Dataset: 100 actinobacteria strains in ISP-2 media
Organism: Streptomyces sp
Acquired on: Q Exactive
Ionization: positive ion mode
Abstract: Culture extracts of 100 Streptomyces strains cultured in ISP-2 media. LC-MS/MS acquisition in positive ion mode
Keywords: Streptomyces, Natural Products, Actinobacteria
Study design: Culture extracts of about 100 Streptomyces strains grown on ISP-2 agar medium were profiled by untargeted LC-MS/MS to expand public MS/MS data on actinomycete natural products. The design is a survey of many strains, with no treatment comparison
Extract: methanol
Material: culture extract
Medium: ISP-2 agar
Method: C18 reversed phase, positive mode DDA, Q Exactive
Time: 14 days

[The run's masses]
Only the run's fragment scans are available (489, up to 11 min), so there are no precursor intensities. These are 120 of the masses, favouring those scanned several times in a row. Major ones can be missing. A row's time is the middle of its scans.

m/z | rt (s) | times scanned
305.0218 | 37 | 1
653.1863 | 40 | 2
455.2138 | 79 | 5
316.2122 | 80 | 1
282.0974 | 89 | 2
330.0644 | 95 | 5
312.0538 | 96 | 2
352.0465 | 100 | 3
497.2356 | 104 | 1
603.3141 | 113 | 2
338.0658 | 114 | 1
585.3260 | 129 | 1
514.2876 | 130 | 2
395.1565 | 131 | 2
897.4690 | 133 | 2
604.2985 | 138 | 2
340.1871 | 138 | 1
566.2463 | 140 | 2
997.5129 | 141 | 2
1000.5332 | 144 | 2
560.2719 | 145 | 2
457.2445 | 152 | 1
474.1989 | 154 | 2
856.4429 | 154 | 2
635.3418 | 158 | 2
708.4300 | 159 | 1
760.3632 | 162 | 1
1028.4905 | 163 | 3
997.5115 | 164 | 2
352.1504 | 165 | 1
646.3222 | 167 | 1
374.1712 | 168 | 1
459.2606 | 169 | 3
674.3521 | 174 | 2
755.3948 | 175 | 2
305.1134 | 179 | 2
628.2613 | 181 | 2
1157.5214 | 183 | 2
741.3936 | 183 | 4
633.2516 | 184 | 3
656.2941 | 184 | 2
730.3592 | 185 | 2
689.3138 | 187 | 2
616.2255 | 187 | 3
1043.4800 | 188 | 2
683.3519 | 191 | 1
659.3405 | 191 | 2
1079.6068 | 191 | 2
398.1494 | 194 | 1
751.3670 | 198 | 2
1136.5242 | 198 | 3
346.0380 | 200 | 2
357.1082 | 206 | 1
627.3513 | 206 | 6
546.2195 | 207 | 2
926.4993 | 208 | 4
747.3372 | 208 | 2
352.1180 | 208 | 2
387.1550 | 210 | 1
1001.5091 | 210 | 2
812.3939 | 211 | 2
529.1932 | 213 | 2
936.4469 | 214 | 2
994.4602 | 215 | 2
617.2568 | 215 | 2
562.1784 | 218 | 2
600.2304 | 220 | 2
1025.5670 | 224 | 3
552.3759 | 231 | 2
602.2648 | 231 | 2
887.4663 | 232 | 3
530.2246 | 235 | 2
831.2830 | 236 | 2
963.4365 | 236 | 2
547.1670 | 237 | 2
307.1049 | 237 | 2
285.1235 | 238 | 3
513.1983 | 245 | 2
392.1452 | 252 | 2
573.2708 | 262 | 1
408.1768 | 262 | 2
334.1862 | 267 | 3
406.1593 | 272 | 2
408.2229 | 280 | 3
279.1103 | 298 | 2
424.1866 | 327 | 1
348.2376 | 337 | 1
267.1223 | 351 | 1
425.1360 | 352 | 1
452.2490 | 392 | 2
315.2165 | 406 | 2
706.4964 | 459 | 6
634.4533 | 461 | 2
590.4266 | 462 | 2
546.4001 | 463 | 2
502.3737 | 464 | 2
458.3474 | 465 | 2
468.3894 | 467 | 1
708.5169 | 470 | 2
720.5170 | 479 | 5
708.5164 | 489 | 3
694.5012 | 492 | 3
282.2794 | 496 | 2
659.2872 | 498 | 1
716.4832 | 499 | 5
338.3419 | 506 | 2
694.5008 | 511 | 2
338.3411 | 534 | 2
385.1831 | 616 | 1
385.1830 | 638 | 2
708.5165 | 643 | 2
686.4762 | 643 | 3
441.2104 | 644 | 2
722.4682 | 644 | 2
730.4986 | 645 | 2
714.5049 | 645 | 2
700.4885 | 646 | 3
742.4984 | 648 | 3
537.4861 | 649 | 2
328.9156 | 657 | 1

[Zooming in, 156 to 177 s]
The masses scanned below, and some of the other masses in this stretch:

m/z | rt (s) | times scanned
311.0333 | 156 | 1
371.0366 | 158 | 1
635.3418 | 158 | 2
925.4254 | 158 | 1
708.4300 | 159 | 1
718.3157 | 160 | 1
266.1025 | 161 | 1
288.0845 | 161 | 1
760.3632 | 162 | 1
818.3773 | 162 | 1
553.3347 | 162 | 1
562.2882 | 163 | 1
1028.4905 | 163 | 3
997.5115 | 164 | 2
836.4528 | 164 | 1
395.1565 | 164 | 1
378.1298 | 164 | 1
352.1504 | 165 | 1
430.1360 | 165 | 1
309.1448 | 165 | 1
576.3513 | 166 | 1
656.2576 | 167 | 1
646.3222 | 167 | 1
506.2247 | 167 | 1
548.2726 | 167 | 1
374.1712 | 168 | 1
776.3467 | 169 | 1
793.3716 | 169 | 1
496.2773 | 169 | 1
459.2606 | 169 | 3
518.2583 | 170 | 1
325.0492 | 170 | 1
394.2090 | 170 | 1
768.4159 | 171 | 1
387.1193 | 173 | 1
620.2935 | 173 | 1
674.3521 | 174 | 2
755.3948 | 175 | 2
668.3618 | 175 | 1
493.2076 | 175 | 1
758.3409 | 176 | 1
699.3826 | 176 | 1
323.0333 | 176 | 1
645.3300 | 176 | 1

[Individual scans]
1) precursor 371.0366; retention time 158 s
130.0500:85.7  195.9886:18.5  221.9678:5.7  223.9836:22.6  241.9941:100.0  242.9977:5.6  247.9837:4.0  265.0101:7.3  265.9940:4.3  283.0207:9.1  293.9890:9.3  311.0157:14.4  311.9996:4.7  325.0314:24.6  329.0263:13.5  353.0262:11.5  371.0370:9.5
Losses from the precursor: C2H2O to 329.0263, CH2O2 to 325.0314, C2H4O2 to 311.0157, C5H7NO3 to 241.9941. Candidate ion formulas, none certain: C14H15N2O6S2+ 0.63; C10H13N4NaO8P+ 0.11. Top candidate: [M+H]+ of C14H14N2O6S2. Assuming C14H15N2O6S2+: fragment formulas: 353.0262 C14H13N2O5S2+, 329.0263 C12H13N2O5S2+, 325.0314 C13H13N2O4S2+, 311.9996 C12H10NO5S2+, 311.0157 C12H11N2O4S2+, 293.9890 C12H8NO4S2+, 283.0207 C11H11N2O3S2+, 265.9940 C11H8NO3S2+, 265.0101 C11H9N2O2S2+, 247.9837 C11H6NO2S2+, 241.9941 C9H8NO3S2+, 223.9836 C9H6NO2S2+, 130.0500 C5H8NO3+.

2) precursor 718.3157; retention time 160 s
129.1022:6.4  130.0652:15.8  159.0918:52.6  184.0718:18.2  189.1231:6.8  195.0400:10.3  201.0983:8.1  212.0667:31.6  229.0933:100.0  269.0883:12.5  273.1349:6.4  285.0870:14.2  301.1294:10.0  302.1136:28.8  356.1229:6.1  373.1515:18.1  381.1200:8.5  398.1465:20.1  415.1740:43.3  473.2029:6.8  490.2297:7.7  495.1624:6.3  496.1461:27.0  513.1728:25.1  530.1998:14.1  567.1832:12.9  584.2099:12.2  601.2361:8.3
Low-mass fragments fit 159.0918 C10H11N2+, 130.0652 C9H8N+.

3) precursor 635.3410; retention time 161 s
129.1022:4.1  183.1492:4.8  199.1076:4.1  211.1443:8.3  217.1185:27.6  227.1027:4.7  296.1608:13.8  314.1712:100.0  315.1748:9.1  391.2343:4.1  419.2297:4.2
Likely formula C30H46N6O9 ([M+H]+, ion C30H47N6O9+). (p = 0.91).
Ranked candidates for C30H46N6O9 [M+H]+: 0.13 CC(C)CC(NC(=O)C1CCCN1C(=O)C1CCC(=O)N1)C(=O)N1CCCC1C(=O)N1CCCC1C(=O)NC(C(=O)O)C(C)O (in silico); 0.03 CCC(C)C(NC(=O)C1CCCN1C(=O)C1CCC(=O)N1)C(=O)N1CCCC1C(=O)N1CCCC1C(=O)NC(C(=O)O)C(C)O (in silico); 0.84 other
Annotated peaks: 314.1712 = C14H24N3O5+; 296.1608 = C14H22N3O4+; 227.1027 = C10H15N2O4+; 211.1443 = C11H19N2O2+; 199.1076 = C9H15N2O3+; 183.1492 = C10H19N2O+; 129.1022 = C6H13N2O+

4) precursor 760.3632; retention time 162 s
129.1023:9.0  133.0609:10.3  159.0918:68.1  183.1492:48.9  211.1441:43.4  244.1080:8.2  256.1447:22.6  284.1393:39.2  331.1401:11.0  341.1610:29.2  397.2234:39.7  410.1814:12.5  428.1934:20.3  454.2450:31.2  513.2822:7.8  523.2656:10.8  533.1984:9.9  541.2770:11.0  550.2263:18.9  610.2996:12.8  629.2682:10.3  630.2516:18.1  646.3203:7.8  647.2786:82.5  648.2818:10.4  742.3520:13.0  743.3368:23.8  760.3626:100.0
Likely formula C34H49N9O11 ([M+H]+, ion C34H50N9O11+). (p = 0.98).
Annotated peaks: 760.3626 = C34H50N9O11+ precursor; 743.3368 = C34H47N8O11+; 742.3520 = C34H48N9O10+; 647.2786 = C28H39N8O10+; 646.3203 = C30H44N7O9+; 630.2516 = C28H36N7O10+; 533.1984 = C23H29N6O9+; 284.1393 = C16H18N3O2+; 256.1447 = C15H18N3O+; 244.1080 = C13H14N3O2+; 211.1441 = C11H19N2O2+; 183.1492 = C10H19N2O+; 159.0918 = C10H11N2+; 133.0609 = C4H9N2O3+; 129.1023 = C6H13N2O+

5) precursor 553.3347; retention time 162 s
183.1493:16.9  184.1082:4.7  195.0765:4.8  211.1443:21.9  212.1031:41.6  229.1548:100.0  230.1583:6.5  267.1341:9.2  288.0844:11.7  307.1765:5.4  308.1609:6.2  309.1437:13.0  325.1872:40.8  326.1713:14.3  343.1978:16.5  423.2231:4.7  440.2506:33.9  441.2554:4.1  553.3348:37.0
Likely formula C26H44N6O7 ([M+H]+, ion C26H45N6O7+). (p = 0.99).
Annotated peaks: 553.3348 = C26H45N6O7+ precursor; 440.2506 = C20H34N5O6+; 423.2231 = C20H31N4O6+; 343.1978 = C15H27N4O5+; 326.1713 = C15H24N3O5+; 325.1872 = C15H25N4O4+; 309.1437 = C15H21N2O5+; 308.1609 = C15H22N3O4+; 288.0844 = C13H12N4O4+•; 229.1548 = C11H21N2O3+; 212.1031 = C9H14N3O3+; 211.1443 = C11H19N2O2+; 195.0765 = C9H11N2O3+; 184.1082 = C8H14N3O2+; 183.1493 = C10H19N2O+

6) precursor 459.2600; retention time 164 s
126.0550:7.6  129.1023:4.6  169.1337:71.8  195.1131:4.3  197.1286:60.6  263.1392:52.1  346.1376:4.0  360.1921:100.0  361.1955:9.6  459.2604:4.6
Likely formula C24H34N4O5 ([M+H]+, ion C24H35N4O5+). (p = 0.99). Likely class: Polypeptides.
Ranked candidates for C24H34N4O5 [M+H]+: 0.23 CC(C)C(N)C(=O)N1CCCC1C(=O)N1CCCC1C(=O)NC(Cc1ccccc1)C(=O)O (in silico); 0.77 other
Annotated peaks: 459.2604 = C24H35N4O5+ precursor; 360.1921 = C19H26N3O4+; 263.1392 = C14H19N2O3+; 197.1286 = C10H17N2O2+; 195.1131 = C10H15N2O2+; 169.1337 = C9H17N2O+; 129.1023 = C6H13N2O+; 126.0550 = C6H8NO2+

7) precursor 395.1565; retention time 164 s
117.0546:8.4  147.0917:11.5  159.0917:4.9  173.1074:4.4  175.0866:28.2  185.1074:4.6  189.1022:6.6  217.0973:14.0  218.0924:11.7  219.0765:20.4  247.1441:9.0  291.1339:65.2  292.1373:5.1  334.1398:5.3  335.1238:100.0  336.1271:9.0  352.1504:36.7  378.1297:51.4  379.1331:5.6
Ion formula C17H23N4O7+; adduct and structure open. (p = 0.93).
Annotated peaks: 378.1297 = C17H20N3O7+; 352.1504 = C16H22N3O6+; 335.1238 = C16H19N2O6+; 334.1398 = C16H20N3O5+; 291.1339 = C15H19N2O4+; 247.1441 = C14H19N2O2+; 219.0765 = C11H11N2O3+; 218.0924 = C11H12N3O2+; 217.0973 = C12H13N2O2+; 189.1022 = C11H13N2O+; 185.1074 = C12H13N2+; 175.0866 = C10H11N2O+; 173.1074 = C11H13N2+; 159.0917 = C10H11N2+; 147.0917 = C9H11N2+; 117.0546 = C5H9O3+

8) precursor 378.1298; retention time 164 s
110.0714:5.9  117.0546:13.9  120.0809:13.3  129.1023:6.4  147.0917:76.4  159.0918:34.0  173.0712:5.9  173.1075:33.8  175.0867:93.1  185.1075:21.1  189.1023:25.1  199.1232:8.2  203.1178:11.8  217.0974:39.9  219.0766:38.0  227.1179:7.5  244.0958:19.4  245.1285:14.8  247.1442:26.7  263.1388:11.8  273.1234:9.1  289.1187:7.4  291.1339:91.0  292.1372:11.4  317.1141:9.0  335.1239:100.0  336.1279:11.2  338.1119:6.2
Ion formula C17H20N3O7+; adduct and structure open. Another ion of the same compound would help confirm this. (p = 0.91).
Annotated peaks: 335.1239 = C16H19N2O6+; 317.1141 = C16H17N2O5+; 291.1339 = C15H19N2O4+; 289.1187 = C15H17N2O4+; 273.1234 = C15H17N2O3+; 263.1388 = C14H19N2O3+; 247.1442 = C14H19N2O2+; 245.1285 = C14H17N2O2+; 244.0958 = C14H14NO3+; 227.1179 = C14H15N2O+; 219.0766 = C11H11N2O3+; 217.0974 = C12H13N2O2+; 203.1178 = C12H15N2O+; 199.1232 = C13H15N2+; 189.1023 = C11H13N2O+; 185.1075 = C12H13N2+; 175.0867 = C10H11N2O+; 173.1075 = C11H13N2+; 173.0712 = C10H9N2O+; 159.0918 = C10H11N2+; 147.0917 = C9H11N2+; 129.1023 = C6H13N2O+; 120.0809 = C8H10N+; 117.0546 = C5H9O3+; 110.0714 = C5H8N3+

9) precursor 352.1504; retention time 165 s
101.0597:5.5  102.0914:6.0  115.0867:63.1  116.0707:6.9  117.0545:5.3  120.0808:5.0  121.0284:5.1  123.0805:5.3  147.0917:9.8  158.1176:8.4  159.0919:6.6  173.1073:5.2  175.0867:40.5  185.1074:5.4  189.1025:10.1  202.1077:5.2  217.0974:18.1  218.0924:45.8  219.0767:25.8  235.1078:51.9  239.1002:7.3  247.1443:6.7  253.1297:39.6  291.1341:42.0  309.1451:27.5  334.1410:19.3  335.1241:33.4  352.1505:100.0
Ion formula C16H22N3O6+; adduct and structure open. (p = 1.00).
Annotated peaks: 352.1505 = C16H22N3O6+ precursor; 335.1241 = C16H19N2O6+; 334.1410 = C16H20N3O5+; 309.1451 = C15H21N2O5+; 291.1341 = C15H19N2O4+; 253.1297 = C13H19NO4+•; 247.1443 = C14H19N2O2+; 235.1078 = C12H15N2O3+; 219.0767 = C11H11N2O3+; 218.0924 = C11H12N3O2+; 217.0974 = C12H13N2O2+; 202.1077 = C9H16NO4+; 189.1025 = C11H13N2O+; 185.1074 = C12H13N2+; 175.0867 = C10H11N2O+; 173.1073 = C11H13N2+; 159.0919 = C10H11N2+; 158.1176 = C8H16NO2+; 147.0917 = C9H11N2+; 123.0805 = C8H11O+; 121.0284 = C7H5O2+; 120.0808 = C8H10N+; 117.0545 = C5H9O3+; 116.0707 = C5H10NO2+; 115.0867 = C5H11N2O+; 102.0914 = C5H12NO+; 101.0597 = C5H9O2+

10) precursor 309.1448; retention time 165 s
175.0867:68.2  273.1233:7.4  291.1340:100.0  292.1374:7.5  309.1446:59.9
Ion formula C15H21N2O5+; adduct and structure open. (p = 1.00).
Annotated peaks: 309.1446 = C15H21N2O5+ precursor; 291.1340 = C15H19N2O4+; 273.1233 = C15H17N2O3+; 175.0867 = C10H11N2O+

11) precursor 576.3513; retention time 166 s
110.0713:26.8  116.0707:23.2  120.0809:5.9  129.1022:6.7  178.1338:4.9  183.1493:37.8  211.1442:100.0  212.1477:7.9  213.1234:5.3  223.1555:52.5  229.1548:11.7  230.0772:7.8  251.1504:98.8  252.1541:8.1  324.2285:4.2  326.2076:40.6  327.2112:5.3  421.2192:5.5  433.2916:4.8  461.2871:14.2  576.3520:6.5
Likely formula C28H45N7O6 ([M+H]+, ion C28H46N7O6+). (p = 0.98).
Ranked candidates for C28H45N7O6 [M+H]+: 0.13 CC(C)CC(NC(=O)C1CCCN1C(=O)C(CC(C)C)NC(=O)C(N)Cc1cnc[nH]1)C(=O)N1CCCC1C(=O)O; 0.04 CCC(C)C(NC(=O)C1CCCN1C(=O)C(NC(=O)C(N)Cc1cnc[nH]1)C(C)CC)C(=O)N1CCCC1C(=O)O (in silico); 0.03 CCC(C)C(NC(=O)C(N)Cc1cnc[nH]1)C(=O)N1CCCC1C(=O)NC(CC(C)C)C(=O)N1CCCC1C(=O)O (in silico); 0.80 other
Annotated peaks: 576.3520 = C28H46N7O6+ precursor; 461.2871 = C23H37N6O4+; 433.2916 = C22H37N6O3+; 421.2192 = C19H29N6O5+; 324.2285 = C17H30N3O3+; 251.1504 = C12H19N4O2+; 230.0772 = C8H12N3O5+; 229.1548 = C11H21N2O3+; 223.1555 = C11H19N4O+; 213.1234 = C10H17N2O3+; 211.1442 = C11H19N2O2+; 183.1493 = C10H19N2O+; 178.1338 = C10H16N3+; 129.1022 = C6H13N2O+; 120.0809 = C8H10N+; 116.0707 = C5H10NO2+; 110.0713 = C5H8N3+

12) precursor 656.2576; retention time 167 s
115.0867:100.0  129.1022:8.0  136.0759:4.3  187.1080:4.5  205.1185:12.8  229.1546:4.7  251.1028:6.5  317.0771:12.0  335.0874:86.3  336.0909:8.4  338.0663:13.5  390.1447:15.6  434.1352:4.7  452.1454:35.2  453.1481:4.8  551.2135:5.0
Low-mass fragments fit 115.0867 C5H11N2O+. Candidate ion formulas, none certain: C34H39N3NaO9+ 0.09.

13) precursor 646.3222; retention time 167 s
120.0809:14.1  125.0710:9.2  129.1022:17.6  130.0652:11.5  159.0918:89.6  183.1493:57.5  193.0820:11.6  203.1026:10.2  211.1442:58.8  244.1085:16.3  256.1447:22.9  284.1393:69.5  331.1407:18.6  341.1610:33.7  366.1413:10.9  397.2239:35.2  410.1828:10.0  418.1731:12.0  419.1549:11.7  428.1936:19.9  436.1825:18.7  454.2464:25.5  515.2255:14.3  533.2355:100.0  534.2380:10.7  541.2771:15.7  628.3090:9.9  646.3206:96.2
Likely formula C30H43N7O9 ([M+H]+, ion C30H44N7O9+). (p = 0.99).
Annotated peaks: 646.3206 = C30H44N7O9+ precursor; 628.3090 = C30H42N7O8+; 541.2771 = C27H37N6O6+; 533.2355 = C24H33N6O8+; 436.1825 = C19H26N5O7+; 418.1731 = C19H24N5O6+; 366.1413 = C15H20N5O6+; 331.1407 = C16H19N4O4+; 284.1393 = C16H18N3O2+; 256.1447 = C15H18N3O+; 244.1085 = C13H14N3O2+; 211.1442 = C11H19N2O2+; 203.1026 = C8H15N2O4+; 193.0820 = C6H13N2O5+; 183.1493 = C10H19N2O+; 159.0918 = C10H11N2+; 130.0652 = C9H8N+; 129.1022 = C6H13N2O+; 125.0710 = C6H9N2O+; 120.0809 = C8H10N+

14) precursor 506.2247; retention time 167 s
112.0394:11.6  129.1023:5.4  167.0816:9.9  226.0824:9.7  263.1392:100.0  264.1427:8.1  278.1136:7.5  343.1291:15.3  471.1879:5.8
Likely formula C23H31N5O8 ([M+H]+, ion C23H32N5O8+). (p = 0.96).
Ranked candidates for C23H31N5O8 [M+H]+: 0.16 CC(=O)NC(CO)C(=O)NC(CC(N)=O)C(=O)N1CCCC1C(=O)NC(Cc1ccccc1)C(=O)O (in silico); 0.84 other
Annotated peaks: 471.1879 = C23H27N4O7+; 343.1291 = C18H19N2O5+; 278.1136 = C13H16N3O4+; 263.1392 = C14H19N2O3+; 226.0824 = C9H12N3O4+; 167.0816 = C8H11N2O2+; 129.1023 = C6H13N2O+; 112.0394 = C5H6NO2+

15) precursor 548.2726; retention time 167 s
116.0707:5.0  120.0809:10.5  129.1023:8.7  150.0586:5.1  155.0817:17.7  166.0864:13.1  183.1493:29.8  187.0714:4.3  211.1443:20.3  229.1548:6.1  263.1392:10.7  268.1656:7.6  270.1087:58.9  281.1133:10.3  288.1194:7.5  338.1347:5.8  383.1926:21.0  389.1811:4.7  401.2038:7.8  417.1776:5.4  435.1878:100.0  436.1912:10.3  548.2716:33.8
Likely formula C26H37N5O8 ([M+H]+, ion C26H38N5O8+). (p = 0.99).
Annotated peaks: 548.2716 = C26H38N5O8+ precursor; 435.1878 = C20H27N4O7+; 417.1776 = C20H25N4O6+; 401.2038 = C17H29N4O7+; 389.1811 = C19H25N4O5+; 383.1926 = C17H27N4O6+; 338.1347 = C15H20N3O6+; 288.1194 = C11H18N3O6+; 281.1133 = C13H17N2O5+; 270.1087 = C11H16N3O5+; 268.1656 = C13H22N3O3+; 263.1392 = C14H19N2O3+; 229.1548 = C11H21N2O3+; 211.1443 = C11H19N2O2+; 187.0714 = C7H11N2O4+; 183.1493 = C10H19N2O+; 166.0864 = C9H12NO2+; 155.0817 = C7H11N2O2+; 129.1023 = C6H13N2O+; 120.0809 = C8H10N+; 116.0707 = C5H10NO2+

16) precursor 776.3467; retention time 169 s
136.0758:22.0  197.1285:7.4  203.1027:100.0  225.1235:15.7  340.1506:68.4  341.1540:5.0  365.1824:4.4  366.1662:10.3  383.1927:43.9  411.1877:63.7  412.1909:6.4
Likely formula C35H49N7O13 ([M+H]+, ion C35H50N7O13+). (p = 0.96).
Ranked candidates for C35H49N7O13 [M+H]+: 0.10 CC(C)CC(NC(=O)C1CCC(=O)N1)C(=O)NC(CC(=O)O)C(=O)NC(C)C(=O)NC(Cc1ccc(O)cc1)C(=O)N1CCCC1C(=O)NC(CO)C(=O)O (in silico); 0.90 other
Annotated peaks: 225.1235 = C11H17N2O3+; 203.1027 = C8H15N2O4+; 197.1285 = C10H17N2O2+; 136.0758 = C8H10NO+

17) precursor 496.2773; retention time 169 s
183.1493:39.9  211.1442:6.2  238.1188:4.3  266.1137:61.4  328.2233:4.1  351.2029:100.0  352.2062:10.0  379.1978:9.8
Likely formula C23H37N5O7 ([M+H]+, ion C23H38N5O7+). (p = 0.99).
Ranked candidates for C23H37N5O7 [M+H]+: 0.15 CCC(C)C(NC(=O)C1CCCN1C(=O)CNC(=O)C1CCC(=O)N1)C(=O)NC(C(=O)O)C(C)C (in silico); 0.04 CC(C)CC(NC(=O)C1CCCN1C(=O)CNC(=O)C1CCC(=O)N1)C(=O)NC(C(=O)O)C(C)C (in silico); 0.81 other
Annotated peaks: 379.1978 = C18H27N4O5+; 351.2029 = C17H27N4O4+; 328.2233 = C16H30N3O4+; 266.1137 = C12H16N3O4+; 238.1188 = C11H16N3O3+; 211.1442 = C11H19N2O2+; 183.1493 = C10H19N2O+

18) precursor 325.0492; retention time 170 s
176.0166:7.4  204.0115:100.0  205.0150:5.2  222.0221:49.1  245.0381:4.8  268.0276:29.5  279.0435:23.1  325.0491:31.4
Likely formula C13H12N2O6S ([M+H]+, ion C13H13N2O6S+). (p = 0.96). Likely class: Carboxylic acids and derivatives.
Annotated peaks: 325.0491 = C13H13N2O6S+ precursor; 279.0435 = C12H11N2O4S+; 268.0276 = C11H10NO5S+; 245.0381 = C12H9N2O2S+; 222.0221 = C10H8NO3S+; 204.0115 = C10H6NO2S+; 176.0166 = C9H6NOS+

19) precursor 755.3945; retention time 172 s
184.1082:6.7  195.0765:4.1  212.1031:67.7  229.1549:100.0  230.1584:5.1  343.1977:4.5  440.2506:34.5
Likely formula C33H54N8O12 ([M+H]+, ion C33H55N8O12+). (p = 0.94).
Annotated peaks: 229.1549 = C11H21N2O3+; 212.1031 = C9H14N3O3+; 195.0765 = C9H11N2O3+; 184.1082 = C8H14N3O2+

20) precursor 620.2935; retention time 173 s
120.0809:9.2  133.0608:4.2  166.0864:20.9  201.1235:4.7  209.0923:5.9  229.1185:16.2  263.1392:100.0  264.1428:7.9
Ion formula C29H42N5O10+; adduct and structure open. (p = 1.00).
Annotated peaks: 263.1392 = C14H19N2O3+; 229.1185 = C10H17N2O4+; 209.0923 = C10H13N2O3+; 201.1235 = C9H17N2O3+; 166.0864 = C9H12NO2+; 133.0608 = C4H9N2O3+; 120.0809 = C8H10N+

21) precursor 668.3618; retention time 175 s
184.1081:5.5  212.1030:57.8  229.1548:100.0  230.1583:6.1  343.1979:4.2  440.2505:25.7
Likely formula C30H49N7O10 ([M+H]+, ion C30H50N7O10+). (p = 1.00).
Annotated peaks: 229.1548 = C11H21N2O3+; 212.1030 = C9H14N3O3+; 184.1081 = C8H14N3O2+

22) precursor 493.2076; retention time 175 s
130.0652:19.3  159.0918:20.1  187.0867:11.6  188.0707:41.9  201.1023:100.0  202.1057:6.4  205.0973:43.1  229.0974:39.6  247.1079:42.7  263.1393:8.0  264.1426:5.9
Ion formula C26H29N4O6+; adduct and structure open. (p = 0.98).
Annotated peaks: 263.1393 = C14H19N2O3+; 247.1079 = C13H15N2O3+; 229.0974 = C13H13N2O2+; 205.0973 = C11H13N2O2+; 201.1023 = C12H13N2O+; 188.0707 = C11H10NO2+; 187.0867 = C11H11N2O+; 159.0918 = C10H11N2+; 130.0652 = C9H8N+

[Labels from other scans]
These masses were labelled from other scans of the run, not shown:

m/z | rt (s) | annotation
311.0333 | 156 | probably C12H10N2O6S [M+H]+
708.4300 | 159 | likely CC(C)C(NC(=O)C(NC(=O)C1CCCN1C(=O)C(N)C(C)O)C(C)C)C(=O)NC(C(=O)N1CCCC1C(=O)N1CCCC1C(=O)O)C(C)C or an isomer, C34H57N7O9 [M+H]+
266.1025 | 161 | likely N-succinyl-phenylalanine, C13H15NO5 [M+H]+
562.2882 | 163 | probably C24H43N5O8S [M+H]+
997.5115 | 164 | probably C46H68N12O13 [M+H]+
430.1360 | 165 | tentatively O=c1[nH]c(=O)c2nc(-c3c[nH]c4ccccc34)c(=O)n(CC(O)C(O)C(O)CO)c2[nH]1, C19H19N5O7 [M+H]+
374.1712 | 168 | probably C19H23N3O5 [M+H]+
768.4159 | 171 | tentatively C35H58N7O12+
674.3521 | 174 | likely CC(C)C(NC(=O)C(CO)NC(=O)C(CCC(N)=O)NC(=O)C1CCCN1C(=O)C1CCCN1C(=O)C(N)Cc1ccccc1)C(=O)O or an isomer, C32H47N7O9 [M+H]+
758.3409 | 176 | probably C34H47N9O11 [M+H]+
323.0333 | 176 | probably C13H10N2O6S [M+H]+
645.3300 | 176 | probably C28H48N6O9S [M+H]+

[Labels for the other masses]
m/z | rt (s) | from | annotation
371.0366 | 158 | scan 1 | unknown
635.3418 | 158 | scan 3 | probably C30H46N6O9 [M+H]+
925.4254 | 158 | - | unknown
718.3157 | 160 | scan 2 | unknown
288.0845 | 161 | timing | probably [M+Na]+ of the molecule that gives 266.1025 (likely N-succinyl-phenylalanine)
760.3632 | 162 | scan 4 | probably C34H49N9O11 [M+H]+
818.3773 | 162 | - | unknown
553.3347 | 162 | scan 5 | probably C26H44N6O7 [M+H]+
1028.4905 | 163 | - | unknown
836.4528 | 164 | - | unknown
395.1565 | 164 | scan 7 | C17H23N4O7+
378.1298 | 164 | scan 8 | probably C17H20N3O7+
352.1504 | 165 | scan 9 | C16H22N3O6+
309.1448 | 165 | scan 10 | C15H21N2O5+
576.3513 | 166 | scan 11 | probably C28H45N7O6 [M+H]+
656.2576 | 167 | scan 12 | unknown
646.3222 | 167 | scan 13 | probably C30H43N7O9 [M+H]+
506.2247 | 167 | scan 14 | probably C23H31N5O8 [M+H]+
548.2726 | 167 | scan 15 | probably C26H37N5O8 [M+H]+
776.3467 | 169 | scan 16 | probably C35H49N7O13 [M+H]+
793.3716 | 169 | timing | probably [M+NH4]+ of the molecule that gives 776.3467 (C35H49N7O13)
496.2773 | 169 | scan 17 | probably C23H37N5O7 [M+H]+
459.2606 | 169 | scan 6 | probably C24H34N4O5 [M+H]+
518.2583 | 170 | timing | probably [M+Na]+ of the molecule that gives 496.2773 (C23H37N5O7)
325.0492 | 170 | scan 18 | probably C13H12N2O6S [M+H]+
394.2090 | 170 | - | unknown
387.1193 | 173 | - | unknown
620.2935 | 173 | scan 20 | C29H42N5O10+
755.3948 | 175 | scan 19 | probably C33H54N8O12 [M+H]+
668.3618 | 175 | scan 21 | probably C30H49N7O10 [M+H]+
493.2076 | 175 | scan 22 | C26H29N4O6+
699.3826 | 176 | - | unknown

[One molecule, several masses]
- At 161 s, 2 masses probably come from one molecule, likely N-succinyl-phenylalanine (C13H15NO5): 266.1025 [M+H]+ and 288.0845 [M+Na]+.
- At 169 s, 2 masses probably come from one molecule, C35H49N7O13: 776.3467 [M+H]+ and 793.3716 [M+NH4]+.
- At 169 s, 2 masses probably come from one molecule, C23H37N5O7: 496.2773 [M+H]+ and 518.2583 [M+Na]+.